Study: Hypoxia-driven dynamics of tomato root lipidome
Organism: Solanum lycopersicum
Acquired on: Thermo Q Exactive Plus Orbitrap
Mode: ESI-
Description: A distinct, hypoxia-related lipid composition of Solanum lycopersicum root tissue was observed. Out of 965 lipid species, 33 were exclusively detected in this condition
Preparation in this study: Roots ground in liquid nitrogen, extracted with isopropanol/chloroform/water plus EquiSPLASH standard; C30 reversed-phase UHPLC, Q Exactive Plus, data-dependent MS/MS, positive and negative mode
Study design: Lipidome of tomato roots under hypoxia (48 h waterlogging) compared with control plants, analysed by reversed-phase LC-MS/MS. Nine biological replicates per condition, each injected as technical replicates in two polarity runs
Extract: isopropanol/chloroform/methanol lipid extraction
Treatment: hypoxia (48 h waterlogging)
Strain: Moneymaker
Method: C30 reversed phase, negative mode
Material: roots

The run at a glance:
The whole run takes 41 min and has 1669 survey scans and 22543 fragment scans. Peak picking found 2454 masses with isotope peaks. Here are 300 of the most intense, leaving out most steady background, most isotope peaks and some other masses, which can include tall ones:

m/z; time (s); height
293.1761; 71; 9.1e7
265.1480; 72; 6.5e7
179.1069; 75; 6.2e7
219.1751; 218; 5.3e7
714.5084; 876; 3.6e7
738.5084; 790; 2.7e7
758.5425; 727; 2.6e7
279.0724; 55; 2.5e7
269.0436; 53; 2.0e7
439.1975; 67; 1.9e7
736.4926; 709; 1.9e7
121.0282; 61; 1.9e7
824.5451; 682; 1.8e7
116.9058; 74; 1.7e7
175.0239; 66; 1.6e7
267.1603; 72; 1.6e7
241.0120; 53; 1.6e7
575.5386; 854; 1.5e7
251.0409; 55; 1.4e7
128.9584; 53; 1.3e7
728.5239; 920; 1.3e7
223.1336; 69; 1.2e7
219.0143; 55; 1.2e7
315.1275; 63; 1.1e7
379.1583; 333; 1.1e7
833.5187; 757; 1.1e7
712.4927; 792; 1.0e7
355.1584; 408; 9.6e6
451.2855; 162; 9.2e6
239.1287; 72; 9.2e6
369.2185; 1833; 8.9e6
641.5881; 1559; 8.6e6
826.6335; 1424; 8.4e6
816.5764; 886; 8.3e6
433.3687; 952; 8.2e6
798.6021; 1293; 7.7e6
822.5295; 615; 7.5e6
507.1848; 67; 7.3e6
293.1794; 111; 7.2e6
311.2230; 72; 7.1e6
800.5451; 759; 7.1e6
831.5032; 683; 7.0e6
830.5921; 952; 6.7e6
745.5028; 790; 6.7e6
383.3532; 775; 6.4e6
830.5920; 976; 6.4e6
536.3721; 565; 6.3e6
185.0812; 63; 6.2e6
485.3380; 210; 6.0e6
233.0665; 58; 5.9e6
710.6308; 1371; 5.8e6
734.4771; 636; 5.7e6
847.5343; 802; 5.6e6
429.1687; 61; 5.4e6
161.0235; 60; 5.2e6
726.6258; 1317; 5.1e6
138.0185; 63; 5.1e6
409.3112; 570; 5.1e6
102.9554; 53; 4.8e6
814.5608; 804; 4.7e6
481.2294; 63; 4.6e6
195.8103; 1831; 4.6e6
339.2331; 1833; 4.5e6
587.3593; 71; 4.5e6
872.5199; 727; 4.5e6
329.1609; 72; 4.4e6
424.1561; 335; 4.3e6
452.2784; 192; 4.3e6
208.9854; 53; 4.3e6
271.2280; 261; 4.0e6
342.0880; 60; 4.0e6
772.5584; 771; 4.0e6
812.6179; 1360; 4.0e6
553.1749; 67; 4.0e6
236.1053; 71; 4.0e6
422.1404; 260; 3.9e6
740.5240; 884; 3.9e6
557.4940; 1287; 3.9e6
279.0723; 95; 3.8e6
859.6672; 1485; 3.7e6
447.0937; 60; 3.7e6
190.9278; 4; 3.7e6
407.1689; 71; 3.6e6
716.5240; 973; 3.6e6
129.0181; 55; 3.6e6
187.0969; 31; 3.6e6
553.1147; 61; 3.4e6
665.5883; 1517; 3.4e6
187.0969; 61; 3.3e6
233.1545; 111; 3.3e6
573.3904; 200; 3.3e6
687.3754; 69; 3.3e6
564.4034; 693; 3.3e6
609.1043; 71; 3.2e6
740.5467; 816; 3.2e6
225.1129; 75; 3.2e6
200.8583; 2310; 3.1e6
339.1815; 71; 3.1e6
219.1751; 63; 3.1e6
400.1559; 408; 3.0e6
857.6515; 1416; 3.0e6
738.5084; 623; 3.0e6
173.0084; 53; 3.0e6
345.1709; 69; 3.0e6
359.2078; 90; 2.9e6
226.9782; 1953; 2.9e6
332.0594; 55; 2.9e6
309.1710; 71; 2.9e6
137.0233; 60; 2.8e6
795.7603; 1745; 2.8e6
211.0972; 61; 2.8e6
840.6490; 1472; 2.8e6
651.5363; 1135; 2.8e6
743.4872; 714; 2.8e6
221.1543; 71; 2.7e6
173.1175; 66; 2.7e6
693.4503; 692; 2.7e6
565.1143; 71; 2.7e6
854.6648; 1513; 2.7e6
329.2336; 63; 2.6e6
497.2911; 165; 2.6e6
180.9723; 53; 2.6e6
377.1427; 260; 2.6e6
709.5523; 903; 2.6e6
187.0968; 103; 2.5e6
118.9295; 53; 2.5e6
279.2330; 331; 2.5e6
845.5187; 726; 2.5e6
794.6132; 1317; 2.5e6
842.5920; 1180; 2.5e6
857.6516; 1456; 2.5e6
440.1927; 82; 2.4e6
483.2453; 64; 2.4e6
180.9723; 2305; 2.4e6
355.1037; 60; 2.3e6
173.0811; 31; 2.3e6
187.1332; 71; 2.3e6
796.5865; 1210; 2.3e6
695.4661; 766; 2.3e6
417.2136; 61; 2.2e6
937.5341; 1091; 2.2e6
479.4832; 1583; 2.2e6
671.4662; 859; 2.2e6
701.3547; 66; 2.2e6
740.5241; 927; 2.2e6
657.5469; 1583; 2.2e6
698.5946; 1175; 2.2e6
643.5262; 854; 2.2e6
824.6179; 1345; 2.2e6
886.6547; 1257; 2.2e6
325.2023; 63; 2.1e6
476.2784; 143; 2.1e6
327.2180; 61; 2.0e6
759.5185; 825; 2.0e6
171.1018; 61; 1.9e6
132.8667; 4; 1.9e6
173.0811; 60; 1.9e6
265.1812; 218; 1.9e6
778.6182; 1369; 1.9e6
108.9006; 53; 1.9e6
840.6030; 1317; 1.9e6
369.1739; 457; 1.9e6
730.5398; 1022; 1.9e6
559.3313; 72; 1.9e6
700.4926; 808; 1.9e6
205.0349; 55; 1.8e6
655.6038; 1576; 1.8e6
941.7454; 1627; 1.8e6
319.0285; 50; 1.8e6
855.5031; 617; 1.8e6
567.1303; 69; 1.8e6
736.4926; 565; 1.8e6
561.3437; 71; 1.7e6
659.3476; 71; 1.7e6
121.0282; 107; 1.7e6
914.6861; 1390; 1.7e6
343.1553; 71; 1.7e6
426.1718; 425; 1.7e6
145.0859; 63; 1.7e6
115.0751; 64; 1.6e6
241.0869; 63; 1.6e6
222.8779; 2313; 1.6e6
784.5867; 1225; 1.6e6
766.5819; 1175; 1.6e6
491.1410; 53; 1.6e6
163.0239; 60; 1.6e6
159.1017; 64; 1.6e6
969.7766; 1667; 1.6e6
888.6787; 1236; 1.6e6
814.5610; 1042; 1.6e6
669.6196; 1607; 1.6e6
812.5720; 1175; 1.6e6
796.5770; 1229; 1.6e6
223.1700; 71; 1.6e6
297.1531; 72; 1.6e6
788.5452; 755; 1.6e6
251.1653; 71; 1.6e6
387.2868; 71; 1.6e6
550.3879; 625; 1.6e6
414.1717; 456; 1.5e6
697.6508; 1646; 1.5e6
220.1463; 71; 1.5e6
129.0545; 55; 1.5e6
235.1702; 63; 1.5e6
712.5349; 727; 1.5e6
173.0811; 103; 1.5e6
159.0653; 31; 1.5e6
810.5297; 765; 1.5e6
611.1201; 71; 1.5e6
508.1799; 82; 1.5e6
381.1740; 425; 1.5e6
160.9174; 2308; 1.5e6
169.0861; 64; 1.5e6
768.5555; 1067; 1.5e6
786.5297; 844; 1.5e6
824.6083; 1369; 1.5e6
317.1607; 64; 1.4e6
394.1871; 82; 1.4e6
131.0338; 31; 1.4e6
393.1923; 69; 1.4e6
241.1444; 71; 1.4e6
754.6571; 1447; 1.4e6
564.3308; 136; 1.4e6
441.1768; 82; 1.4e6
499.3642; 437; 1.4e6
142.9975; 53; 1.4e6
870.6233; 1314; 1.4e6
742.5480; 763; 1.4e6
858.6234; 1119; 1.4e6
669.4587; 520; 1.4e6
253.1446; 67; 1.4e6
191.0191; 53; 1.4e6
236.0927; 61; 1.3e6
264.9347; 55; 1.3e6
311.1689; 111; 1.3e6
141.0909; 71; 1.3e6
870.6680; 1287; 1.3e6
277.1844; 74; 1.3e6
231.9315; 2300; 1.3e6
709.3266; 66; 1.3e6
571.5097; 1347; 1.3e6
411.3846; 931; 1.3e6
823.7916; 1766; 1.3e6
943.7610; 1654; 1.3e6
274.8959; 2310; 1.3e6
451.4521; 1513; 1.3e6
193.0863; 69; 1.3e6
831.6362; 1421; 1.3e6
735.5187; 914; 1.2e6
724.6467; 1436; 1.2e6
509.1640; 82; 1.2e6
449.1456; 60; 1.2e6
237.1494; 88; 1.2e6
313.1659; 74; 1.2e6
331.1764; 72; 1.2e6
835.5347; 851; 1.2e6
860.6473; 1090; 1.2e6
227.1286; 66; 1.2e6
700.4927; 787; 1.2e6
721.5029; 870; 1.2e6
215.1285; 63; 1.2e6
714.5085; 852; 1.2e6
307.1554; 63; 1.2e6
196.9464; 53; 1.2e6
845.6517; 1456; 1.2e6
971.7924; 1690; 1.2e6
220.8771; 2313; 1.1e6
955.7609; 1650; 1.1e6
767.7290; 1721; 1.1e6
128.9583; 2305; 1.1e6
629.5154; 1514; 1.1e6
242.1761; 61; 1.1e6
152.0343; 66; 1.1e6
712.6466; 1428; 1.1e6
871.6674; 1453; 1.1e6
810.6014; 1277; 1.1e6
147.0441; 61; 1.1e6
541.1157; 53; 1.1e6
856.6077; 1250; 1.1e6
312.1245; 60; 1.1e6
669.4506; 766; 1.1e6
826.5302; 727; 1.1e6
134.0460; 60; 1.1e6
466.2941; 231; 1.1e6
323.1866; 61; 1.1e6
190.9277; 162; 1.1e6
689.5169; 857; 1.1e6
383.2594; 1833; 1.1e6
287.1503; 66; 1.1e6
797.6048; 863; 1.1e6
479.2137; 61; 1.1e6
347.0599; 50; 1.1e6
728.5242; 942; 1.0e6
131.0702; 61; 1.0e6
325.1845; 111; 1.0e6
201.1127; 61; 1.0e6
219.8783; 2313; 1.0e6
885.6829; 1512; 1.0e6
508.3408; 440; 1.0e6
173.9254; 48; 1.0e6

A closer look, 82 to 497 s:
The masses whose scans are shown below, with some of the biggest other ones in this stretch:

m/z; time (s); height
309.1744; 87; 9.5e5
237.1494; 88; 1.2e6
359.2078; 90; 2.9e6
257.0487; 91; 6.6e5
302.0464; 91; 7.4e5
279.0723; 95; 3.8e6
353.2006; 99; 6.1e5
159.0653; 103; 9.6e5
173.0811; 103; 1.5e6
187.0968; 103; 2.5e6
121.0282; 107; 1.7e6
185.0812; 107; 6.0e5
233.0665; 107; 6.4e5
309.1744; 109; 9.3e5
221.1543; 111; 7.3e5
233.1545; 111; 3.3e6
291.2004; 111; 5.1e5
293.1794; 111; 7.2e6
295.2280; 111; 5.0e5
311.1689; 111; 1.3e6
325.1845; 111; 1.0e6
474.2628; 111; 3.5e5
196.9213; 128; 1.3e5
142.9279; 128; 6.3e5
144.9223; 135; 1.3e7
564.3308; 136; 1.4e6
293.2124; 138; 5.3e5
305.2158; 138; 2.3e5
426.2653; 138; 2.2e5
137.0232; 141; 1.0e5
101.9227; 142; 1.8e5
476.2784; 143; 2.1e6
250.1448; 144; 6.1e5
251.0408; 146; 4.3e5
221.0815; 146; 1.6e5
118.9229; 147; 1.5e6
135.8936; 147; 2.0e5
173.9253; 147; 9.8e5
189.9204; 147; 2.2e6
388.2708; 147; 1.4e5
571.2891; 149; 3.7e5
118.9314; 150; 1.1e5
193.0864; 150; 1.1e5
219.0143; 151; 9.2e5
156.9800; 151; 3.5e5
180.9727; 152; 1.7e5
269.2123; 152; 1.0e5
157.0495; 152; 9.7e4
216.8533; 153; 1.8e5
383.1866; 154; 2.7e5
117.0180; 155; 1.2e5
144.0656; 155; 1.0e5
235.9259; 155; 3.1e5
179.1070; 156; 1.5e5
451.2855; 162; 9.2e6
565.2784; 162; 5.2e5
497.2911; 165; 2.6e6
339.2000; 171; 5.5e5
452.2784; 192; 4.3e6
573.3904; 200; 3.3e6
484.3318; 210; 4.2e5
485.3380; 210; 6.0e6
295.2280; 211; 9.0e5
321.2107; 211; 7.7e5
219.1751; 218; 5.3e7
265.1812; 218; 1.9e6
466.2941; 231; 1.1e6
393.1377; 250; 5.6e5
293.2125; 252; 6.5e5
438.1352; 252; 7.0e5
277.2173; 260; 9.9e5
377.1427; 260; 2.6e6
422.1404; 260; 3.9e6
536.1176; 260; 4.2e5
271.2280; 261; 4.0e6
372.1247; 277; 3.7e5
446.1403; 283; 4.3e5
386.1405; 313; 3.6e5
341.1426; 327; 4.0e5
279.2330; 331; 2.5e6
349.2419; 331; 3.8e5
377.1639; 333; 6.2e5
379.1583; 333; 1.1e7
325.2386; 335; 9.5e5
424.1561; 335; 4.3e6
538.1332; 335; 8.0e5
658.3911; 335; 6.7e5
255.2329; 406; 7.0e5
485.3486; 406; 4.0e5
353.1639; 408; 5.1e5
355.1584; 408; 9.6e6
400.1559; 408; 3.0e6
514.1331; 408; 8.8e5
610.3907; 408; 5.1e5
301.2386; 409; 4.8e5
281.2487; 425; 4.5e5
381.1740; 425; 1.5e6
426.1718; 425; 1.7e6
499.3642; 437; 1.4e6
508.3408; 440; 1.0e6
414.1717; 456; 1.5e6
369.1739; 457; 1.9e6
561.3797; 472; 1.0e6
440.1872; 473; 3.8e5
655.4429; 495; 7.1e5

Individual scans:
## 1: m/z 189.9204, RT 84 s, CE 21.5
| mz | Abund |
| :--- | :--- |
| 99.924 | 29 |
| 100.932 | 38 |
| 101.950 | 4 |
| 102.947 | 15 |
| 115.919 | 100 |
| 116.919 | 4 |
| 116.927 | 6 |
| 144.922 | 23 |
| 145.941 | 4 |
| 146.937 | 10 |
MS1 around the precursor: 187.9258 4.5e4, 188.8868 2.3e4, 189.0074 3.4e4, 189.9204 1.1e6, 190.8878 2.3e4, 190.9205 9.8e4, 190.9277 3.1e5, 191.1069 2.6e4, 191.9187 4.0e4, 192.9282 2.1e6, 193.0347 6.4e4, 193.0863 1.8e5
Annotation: Reads as inorganic or metal-containing ion.

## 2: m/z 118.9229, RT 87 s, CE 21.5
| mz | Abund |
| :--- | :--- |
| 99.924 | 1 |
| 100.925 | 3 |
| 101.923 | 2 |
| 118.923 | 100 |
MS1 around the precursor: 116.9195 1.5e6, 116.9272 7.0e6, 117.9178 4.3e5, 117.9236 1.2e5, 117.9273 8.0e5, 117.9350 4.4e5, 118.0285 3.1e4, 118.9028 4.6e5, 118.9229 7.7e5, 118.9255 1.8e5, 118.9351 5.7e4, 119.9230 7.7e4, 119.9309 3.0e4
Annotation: Reads as inorganic or metal-containing ion.

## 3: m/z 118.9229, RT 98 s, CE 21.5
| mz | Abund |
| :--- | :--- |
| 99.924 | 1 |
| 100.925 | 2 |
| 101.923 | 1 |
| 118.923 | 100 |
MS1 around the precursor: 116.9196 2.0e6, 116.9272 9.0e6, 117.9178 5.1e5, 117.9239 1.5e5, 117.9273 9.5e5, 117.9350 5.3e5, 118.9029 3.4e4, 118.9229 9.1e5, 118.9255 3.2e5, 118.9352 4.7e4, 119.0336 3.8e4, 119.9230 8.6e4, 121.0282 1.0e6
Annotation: Reads as inorganic or metal-containing ion.

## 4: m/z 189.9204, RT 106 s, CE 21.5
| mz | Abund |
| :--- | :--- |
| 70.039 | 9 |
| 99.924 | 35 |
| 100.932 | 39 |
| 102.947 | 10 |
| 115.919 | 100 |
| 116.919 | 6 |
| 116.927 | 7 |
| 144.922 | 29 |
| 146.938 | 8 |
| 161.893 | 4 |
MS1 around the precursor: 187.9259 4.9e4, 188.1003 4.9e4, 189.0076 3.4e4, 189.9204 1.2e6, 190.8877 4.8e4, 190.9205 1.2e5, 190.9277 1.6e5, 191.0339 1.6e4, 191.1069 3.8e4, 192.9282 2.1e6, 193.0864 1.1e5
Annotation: Reads as inorganic or metal-containing ion.

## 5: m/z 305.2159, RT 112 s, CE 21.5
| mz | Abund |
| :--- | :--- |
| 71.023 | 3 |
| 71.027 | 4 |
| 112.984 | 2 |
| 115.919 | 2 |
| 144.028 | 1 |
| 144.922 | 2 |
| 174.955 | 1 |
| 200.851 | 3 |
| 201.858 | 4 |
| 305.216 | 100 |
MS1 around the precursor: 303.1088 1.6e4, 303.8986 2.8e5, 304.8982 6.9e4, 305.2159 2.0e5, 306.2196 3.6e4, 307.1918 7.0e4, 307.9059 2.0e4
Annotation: Composition C16H33O3S-; not identified further. A better scan would help confirm this.

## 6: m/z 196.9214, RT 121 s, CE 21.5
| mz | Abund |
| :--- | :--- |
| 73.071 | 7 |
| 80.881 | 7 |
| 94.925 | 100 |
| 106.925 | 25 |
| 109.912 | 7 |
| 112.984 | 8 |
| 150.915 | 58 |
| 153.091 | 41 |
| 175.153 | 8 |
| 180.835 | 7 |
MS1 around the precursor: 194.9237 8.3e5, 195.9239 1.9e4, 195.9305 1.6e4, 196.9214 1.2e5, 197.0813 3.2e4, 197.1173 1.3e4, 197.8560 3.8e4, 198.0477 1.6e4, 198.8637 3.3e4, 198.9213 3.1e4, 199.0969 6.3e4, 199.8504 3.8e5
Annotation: Reads as inorganic or metal-containing ion.

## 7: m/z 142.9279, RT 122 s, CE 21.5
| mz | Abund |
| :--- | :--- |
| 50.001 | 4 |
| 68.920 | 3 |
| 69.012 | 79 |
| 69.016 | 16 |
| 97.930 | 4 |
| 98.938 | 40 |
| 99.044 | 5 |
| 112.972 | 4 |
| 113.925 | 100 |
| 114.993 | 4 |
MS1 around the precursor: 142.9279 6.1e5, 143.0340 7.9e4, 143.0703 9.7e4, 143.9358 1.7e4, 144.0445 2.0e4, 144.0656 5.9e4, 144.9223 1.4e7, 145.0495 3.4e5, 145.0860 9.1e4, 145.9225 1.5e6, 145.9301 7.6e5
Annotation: Reads as inorganic or metal-containing ion. A better scan would help confirm this.

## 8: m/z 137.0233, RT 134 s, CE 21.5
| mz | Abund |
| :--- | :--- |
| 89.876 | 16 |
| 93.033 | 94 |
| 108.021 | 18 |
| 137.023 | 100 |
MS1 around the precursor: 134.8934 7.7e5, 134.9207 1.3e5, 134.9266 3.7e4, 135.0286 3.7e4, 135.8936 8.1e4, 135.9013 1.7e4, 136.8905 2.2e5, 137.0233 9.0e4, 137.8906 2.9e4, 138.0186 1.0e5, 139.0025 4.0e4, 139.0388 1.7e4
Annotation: Reads as inorganic or metal-containing ion. A better scan would help confirm this. The spectrum may be mixed.

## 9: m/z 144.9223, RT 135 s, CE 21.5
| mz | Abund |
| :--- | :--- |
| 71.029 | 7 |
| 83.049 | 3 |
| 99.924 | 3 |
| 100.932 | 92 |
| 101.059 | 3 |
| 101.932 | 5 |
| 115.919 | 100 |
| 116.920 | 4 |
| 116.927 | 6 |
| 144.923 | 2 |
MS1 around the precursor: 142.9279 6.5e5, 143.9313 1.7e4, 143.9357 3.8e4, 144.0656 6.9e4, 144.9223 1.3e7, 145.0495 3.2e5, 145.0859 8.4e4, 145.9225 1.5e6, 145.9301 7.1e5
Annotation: Reads as inorganic or metal-containing ion.

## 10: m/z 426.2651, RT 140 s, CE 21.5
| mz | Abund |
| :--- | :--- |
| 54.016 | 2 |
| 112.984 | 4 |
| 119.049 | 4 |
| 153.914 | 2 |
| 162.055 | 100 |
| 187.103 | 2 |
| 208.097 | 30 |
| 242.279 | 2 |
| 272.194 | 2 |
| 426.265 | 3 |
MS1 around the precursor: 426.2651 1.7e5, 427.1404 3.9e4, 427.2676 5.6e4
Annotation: Ion C26H36NO4-, likely [M-H]- of C26H37NO4; structure open.

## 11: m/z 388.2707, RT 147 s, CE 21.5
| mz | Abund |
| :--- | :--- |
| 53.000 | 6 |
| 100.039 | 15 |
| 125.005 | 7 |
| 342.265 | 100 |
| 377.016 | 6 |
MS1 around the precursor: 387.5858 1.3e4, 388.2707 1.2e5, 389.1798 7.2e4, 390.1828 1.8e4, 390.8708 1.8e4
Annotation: Composition C20H38NO6-; not identified further.
Fragment ions:
- m/z 342.265 C19H36NO4- loss of CH2O2

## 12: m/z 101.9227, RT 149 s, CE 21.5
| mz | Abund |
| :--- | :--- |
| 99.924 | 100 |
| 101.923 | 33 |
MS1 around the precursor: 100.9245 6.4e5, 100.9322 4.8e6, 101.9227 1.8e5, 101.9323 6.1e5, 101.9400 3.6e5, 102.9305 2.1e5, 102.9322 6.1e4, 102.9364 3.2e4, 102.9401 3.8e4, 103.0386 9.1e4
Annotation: Reads as inorganic or metal-containing ion. A better scan would help confirm this. The spectrum may be mixed.

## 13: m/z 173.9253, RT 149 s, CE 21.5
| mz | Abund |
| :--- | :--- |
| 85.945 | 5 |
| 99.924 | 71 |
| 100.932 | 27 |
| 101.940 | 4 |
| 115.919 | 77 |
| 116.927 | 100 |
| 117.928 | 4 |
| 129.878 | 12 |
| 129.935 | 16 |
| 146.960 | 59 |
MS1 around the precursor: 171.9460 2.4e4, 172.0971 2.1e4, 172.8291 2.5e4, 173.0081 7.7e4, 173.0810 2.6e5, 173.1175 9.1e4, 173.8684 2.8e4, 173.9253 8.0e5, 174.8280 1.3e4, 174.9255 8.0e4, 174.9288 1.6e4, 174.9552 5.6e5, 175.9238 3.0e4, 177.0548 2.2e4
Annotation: Reads as inorganic or metal-containing ion.

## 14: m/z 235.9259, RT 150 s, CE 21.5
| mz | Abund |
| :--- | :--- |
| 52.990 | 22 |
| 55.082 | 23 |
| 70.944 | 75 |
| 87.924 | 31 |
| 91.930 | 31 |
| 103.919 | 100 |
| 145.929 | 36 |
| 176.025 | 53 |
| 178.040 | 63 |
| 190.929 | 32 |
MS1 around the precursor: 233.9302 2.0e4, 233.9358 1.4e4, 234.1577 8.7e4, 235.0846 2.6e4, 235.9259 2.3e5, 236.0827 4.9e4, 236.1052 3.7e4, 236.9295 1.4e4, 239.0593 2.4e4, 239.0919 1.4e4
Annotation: Reads as inorganic or metal-containing ion.

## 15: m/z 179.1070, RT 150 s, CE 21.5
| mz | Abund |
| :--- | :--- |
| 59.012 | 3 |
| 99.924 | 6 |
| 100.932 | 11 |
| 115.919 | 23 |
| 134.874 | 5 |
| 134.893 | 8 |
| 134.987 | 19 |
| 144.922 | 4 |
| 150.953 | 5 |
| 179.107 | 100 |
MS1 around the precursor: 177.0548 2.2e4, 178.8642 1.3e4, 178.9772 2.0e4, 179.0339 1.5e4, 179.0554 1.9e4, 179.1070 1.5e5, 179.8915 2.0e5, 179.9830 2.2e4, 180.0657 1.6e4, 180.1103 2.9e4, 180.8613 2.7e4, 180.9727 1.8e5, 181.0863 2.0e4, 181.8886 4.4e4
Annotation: Reads as inorganic or metal-containing ion. A better scan would help confirm this.

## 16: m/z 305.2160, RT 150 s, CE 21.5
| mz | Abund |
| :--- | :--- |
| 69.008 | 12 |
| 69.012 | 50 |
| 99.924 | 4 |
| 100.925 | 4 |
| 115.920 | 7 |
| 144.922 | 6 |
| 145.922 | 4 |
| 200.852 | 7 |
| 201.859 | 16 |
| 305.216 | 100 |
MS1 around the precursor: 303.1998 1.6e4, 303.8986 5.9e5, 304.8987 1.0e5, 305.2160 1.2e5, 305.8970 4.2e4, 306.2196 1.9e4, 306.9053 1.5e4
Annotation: Composition C16H33O3S-; not identified further. A better scan would help confirm this. The spectrum may be mixed.

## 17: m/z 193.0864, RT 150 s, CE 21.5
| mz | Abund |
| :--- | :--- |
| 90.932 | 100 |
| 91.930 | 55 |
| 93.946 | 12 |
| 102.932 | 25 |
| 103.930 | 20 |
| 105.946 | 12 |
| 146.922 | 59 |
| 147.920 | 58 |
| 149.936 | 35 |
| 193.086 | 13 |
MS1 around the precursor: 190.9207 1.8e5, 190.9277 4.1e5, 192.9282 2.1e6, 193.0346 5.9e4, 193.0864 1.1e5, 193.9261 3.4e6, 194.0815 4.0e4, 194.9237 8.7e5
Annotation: Reads as inorganic or metal-containing ion. The spectrum may be mixed.

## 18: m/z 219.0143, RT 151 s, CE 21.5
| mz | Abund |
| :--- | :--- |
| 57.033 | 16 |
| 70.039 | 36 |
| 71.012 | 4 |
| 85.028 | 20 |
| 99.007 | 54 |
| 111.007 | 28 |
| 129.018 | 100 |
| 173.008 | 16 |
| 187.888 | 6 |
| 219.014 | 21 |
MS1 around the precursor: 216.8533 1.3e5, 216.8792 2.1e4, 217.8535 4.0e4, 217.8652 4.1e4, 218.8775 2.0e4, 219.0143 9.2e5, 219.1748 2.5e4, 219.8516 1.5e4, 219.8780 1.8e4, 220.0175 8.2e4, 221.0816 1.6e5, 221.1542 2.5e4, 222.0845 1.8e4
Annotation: Best ion formula, uncertain: C7H7O8-.

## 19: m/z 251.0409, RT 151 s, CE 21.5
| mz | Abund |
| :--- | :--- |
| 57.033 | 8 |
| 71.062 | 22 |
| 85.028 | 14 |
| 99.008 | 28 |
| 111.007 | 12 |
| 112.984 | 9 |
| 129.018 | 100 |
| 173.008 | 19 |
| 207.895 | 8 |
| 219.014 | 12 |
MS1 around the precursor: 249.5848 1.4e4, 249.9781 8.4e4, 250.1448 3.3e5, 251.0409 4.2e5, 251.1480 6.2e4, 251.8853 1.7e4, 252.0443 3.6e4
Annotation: Composition C8H11O9-; not identified further.

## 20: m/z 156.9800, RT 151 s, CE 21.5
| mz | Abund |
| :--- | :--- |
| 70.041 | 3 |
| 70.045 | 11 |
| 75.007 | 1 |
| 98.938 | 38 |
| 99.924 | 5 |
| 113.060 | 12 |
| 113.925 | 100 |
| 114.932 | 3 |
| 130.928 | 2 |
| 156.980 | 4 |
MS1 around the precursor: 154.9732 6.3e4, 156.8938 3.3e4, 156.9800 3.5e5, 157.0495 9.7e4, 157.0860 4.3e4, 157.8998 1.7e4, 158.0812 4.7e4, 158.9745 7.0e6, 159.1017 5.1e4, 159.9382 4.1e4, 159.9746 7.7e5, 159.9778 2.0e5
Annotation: Reads as inorganic or metal-containing ion.

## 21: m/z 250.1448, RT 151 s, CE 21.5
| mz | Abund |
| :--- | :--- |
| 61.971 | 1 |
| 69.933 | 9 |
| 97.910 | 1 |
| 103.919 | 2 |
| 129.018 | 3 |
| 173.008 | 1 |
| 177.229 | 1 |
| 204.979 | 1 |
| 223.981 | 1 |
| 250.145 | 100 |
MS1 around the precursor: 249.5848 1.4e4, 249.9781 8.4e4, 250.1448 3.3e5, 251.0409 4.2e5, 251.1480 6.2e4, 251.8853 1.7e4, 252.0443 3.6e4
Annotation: Reads as inorganic or metal-containing ion. A better scan would help confirm this.

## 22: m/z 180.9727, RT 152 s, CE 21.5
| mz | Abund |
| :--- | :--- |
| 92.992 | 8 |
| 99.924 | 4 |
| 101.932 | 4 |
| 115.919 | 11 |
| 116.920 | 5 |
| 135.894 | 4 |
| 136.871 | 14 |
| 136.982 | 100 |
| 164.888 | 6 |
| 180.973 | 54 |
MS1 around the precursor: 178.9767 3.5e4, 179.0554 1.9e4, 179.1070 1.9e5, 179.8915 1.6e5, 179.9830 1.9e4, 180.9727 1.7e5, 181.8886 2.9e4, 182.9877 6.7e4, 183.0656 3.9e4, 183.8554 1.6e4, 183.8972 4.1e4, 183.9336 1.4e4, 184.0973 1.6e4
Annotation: Reads as inorganic or metal-containing ion.

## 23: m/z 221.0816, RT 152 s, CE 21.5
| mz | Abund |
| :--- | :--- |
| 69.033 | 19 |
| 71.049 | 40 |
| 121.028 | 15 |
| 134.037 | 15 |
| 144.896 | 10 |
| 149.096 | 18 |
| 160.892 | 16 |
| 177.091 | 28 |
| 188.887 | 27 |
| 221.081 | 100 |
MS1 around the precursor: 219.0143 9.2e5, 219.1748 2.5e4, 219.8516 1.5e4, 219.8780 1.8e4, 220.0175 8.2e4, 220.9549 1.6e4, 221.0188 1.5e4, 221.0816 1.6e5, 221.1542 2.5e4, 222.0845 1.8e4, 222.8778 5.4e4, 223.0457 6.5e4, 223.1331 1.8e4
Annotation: Tentatively Monobutyl phthalate, CCCCOC(=O)c1ccccc1C(=O)O (C12H14O4, [M-H]-).

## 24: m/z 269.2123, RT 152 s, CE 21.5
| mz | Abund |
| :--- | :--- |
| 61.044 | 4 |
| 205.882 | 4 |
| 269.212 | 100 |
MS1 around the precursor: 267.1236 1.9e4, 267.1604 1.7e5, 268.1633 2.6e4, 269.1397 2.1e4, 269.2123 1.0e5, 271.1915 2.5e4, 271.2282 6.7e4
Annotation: Best ion formula, uncertain: C16H29O3-. A better scan would help confirm this.

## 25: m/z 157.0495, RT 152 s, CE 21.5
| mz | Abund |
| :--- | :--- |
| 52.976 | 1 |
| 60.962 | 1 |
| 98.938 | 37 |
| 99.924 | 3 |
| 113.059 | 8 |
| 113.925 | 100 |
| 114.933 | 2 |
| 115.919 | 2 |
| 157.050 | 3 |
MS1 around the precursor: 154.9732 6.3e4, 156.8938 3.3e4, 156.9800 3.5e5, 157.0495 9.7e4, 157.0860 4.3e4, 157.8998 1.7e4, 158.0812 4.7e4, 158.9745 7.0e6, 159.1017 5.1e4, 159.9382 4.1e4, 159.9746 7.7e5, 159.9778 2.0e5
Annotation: Reads as inorganic or metal-containing ion. The spectrum may be mixed.

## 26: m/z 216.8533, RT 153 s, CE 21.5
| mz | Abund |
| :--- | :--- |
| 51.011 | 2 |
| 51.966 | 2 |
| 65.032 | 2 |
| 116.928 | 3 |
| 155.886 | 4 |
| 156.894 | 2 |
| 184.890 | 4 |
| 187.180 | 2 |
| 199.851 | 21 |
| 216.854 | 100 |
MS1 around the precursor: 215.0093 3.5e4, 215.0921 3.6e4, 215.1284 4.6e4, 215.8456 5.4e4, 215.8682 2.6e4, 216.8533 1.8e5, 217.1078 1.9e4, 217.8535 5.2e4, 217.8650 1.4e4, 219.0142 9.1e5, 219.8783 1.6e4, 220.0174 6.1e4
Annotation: Reads as inorganic or metal-containing ion.

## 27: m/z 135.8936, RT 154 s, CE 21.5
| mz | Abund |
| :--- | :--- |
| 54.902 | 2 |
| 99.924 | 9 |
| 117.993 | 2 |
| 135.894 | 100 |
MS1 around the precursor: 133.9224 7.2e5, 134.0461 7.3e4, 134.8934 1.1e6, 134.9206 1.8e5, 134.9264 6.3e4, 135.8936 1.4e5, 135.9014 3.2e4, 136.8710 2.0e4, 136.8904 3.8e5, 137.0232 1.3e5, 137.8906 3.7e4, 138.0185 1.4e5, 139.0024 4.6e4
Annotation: Reads as inorganic or metal-containing ion. A better scan would help confirm this.

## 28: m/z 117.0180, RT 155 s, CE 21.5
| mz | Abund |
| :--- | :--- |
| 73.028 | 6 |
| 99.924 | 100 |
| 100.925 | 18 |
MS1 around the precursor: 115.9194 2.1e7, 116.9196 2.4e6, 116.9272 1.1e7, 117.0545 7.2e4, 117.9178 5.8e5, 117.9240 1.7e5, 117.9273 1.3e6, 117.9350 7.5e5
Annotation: Reads as inorganic or metal-containing ion. The spectrum may be mixed.

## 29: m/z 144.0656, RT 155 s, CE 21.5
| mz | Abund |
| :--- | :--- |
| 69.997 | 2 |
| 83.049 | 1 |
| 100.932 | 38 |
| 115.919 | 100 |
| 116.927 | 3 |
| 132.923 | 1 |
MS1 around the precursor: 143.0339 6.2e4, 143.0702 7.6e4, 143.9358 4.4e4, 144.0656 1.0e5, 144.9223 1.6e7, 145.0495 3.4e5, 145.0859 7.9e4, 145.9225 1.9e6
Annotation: Reads as inorganic or metal-containing ion.

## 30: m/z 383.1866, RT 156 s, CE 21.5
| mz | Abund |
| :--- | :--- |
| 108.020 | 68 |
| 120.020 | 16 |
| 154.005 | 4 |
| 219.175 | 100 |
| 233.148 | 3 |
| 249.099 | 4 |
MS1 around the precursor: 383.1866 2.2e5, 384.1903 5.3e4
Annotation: Best ion formula, uncertain: C23H27O5-.
Fragment ions:
- m/z 219.175 C15H23O-

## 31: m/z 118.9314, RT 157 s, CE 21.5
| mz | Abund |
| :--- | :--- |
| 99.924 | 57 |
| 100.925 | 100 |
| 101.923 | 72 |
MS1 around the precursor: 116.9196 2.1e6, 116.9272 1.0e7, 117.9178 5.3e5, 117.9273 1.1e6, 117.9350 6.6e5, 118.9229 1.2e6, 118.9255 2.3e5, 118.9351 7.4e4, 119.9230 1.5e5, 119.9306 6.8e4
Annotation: Reads as inorganic or metal-containing ion. The spectrum may be mixed.

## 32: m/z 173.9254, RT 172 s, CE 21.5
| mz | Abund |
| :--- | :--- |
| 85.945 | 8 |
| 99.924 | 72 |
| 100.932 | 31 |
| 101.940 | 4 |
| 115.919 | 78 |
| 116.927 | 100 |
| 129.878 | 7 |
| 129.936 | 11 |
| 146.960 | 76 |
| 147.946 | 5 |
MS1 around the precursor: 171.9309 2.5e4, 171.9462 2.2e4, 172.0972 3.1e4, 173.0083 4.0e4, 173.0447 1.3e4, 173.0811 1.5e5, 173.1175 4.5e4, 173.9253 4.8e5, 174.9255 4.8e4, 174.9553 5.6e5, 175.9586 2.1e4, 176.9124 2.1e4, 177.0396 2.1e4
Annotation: Reads as inorganic or metal-containing ion.

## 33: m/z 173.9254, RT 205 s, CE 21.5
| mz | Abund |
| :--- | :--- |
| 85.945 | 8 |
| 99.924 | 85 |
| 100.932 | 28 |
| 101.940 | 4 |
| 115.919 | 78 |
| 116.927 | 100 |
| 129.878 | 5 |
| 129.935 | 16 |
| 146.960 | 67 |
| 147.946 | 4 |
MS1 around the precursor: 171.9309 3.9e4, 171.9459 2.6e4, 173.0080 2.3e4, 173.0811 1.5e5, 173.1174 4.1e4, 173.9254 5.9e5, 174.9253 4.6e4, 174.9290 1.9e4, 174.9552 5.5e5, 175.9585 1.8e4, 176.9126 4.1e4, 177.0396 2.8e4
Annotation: Reads as inorganic or metal-containing ion.

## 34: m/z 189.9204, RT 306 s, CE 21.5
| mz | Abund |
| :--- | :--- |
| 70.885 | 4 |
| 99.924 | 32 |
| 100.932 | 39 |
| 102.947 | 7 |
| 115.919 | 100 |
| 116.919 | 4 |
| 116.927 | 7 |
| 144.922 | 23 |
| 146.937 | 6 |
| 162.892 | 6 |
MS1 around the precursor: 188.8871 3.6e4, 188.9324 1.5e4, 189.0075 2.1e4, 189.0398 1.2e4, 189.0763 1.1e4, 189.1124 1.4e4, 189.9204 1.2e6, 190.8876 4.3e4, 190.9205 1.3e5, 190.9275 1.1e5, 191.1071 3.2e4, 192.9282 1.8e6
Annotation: Reads as inorganic or metal-containing ion.

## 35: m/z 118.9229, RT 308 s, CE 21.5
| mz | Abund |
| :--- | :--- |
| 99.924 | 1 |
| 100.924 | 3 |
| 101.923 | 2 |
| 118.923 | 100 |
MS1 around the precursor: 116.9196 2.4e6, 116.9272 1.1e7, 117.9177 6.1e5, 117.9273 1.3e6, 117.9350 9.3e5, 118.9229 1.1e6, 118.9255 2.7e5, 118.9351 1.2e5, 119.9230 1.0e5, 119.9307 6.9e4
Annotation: Reads as inorganic or metal-containing ion.

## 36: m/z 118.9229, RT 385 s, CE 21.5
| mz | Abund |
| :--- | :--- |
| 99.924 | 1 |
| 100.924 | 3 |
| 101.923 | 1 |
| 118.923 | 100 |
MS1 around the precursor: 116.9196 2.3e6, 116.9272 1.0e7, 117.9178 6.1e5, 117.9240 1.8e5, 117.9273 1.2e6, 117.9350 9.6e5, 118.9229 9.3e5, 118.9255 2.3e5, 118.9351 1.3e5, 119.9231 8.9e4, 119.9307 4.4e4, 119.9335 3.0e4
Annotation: Reads as inorganic or metal-containing ion.

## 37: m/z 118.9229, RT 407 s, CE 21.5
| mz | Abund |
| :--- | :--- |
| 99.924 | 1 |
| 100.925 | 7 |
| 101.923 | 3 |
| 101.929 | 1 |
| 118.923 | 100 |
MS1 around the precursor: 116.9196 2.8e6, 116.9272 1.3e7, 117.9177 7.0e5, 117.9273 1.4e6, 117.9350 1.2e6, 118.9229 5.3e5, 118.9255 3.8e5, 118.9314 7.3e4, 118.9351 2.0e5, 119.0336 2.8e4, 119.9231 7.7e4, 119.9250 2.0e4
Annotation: Reads as inorganic or metal-containing ion. The spectrum may be mixed.

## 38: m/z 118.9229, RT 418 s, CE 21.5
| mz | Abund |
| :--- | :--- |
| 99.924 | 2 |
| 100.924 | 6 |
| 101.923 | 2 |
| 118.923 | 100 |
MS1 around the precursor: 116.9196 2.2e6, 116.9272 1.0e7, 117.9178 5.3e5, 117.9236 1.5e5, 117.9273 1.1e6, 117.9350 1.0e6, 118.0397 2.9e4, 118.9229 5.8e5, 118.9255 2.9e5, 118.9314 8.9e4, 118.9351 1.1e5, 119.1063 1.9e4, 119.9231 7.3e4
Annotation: Reads as inorganic or metal-containing ion.

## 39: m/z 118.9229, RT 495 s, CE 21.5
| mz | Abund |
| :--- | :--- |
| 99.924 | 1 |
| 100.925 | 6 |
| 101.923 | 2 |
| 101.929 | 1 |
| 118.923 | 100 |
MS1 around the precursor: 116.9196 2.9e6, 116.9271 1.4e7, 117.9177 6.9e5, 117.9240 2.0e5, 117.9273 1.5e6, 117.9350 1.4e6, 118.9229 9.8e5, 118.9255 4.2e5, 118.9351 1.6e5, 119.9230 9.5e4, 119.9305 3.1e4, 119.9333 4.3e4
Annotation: Reads as inorganic or metal-containing ion.

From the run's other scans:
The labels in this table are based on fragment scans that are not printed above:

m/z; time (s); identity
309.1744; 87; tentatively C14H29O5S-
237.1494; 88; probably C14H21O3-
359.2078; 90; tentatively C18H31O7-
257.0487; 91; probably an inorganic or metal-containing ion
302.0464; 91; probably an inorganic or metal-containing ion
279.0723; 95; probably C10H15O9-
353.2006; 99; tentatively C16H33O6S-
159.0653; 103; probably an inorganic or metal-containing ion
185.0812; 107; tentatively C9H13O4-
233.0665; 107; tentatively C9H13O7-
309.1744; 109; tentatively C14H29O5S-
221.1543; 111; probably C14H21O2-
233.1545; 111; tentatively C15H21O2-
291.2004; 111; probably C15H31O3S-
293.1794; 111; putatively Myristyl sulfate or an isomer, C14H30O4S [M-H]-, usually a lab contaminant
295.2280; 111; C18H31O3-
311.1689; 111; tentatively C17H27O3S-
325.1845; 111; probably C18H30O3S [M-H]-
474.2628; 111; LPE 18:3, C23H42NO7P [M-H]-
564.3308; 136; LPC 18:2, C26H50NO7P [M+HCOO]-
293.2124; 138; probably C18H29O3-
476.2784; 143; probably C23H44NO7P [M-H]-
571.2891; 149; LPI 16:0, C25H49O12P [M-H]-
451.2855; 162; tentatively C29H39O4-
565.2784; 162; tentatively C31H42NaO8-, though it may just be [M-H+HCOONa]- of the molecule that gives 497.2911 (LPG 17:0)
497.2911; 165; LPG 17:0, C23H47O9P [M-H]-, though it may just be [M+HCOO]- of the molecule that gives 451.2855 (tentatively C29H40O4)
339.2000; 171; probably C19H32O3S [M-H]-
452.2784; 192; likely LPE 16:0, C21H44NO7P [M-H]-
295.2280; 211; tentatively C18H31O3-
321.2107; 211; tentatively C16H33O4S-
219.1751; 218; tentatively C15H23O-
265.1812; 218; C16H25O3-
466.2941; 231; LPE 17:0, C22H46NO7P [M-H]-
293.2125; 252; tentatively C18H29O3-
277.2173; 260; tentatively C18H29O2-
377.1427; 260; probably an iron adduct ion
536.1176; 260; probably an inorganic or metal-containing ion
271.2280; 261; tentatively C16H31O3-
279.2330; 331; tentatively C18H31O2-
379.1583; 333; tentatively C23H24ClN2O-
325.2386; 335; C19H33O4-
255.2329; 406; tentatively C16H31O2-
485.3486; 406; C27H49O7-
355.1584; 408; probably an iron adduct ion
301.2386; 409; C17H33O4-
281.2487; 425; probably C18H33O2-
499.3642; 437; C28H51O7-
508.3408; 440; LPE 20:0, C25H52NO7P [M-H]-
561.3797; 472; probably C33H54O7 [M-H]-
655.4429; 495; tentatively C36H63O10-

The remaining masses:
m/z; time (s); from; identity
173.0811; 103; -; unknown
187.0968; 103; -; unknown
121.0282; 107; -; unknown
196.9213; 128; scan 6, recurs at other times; probably an inorganic or metal-containing ion (perhaps background, or a peak's tail)
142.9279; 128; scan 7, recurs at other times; probably an inorganic or metal-containing ion (perhaps background, or a peak's tail)
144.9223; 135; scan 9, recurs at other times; probably an inorganic or metal-containing ion (perhaps background, or a peak's tail)
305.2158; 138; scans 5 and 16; probably C16H33O3S-
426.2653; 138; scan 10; probably C26H37NO4 [M-H]-
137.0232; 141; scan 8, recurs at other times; probably an inorganic or metal-containing ion (perhaps background, or a peak's tail)
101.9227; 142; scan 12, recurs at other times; probably an inorganic or metal-containing ion (perhaps background, or a peak's tail)
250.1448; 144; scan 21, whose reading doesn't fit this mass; unknown
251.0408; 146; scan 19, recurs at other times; probably C8H11O9- (perhaps background, or a peak's tail)
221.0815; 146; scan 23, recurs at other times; tentatively Monobutyl phthalate, C12H14O4 [M-H]-, usually a lab contaminant (perhaps background, or a peak's tail)
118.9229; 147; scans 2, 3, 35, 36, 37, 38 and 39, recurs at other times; probably an inorganic or metal-containing ion (perhaps background, or a peak's tail)
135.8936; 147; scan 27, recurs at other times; probably an inorganic or metal-containing ion (perhaps background, or a peak's tail)
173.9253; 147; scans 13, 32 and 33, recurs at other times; probably an inorganic or metal-containing ion (perhaps background, or a peak's tail)
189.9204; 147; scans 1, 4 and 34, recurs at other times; probably an inorganic or metal-containing ion (perhaps background, or a peak's tail)
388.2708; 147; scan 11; C20H38NO6-
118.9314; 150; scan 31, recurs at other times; probably an inorganic or metal-containing ion (perhaps background, or a peak's tail)
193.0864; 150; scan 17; probably an inorganic or metal-containing ion
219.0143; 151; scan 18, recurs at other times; tentatively C7H7O8- (perhaps background, or a peak's tail)
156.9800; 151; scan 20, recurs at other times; probably an inorganic or metal-containing ion (perhaps background, or a peak's tail)
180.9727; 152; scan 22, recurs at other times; probably an inorganic or metal-containing ion (perhaps background, or a peak's tail)
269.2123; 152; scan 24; tentatively C16H29O3-
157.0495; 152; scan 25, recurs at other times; probably an inorganic or metal-containing ion (perhaps background, or a peak's tail)
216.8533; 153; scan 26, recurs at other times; probably an inorganic or metal-containing ion (perhaps background, or a peak's tail)
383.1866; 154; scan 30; tentatively C23H27O5-
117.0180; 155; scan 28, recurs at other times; probably an inorganic or metal-containing ion (perhaps background, or a peak's tail)
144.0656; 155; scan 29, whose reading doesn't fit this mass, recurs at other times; unknown (perhaps background, or a peak's tail)
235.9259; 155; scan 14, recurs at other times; probably an inorganic or metal-containing ion (perhaps background, or a peak's tail)
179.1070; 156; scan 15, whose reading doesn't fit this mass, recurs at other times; unknown (perhaps background, or a peak's tail)
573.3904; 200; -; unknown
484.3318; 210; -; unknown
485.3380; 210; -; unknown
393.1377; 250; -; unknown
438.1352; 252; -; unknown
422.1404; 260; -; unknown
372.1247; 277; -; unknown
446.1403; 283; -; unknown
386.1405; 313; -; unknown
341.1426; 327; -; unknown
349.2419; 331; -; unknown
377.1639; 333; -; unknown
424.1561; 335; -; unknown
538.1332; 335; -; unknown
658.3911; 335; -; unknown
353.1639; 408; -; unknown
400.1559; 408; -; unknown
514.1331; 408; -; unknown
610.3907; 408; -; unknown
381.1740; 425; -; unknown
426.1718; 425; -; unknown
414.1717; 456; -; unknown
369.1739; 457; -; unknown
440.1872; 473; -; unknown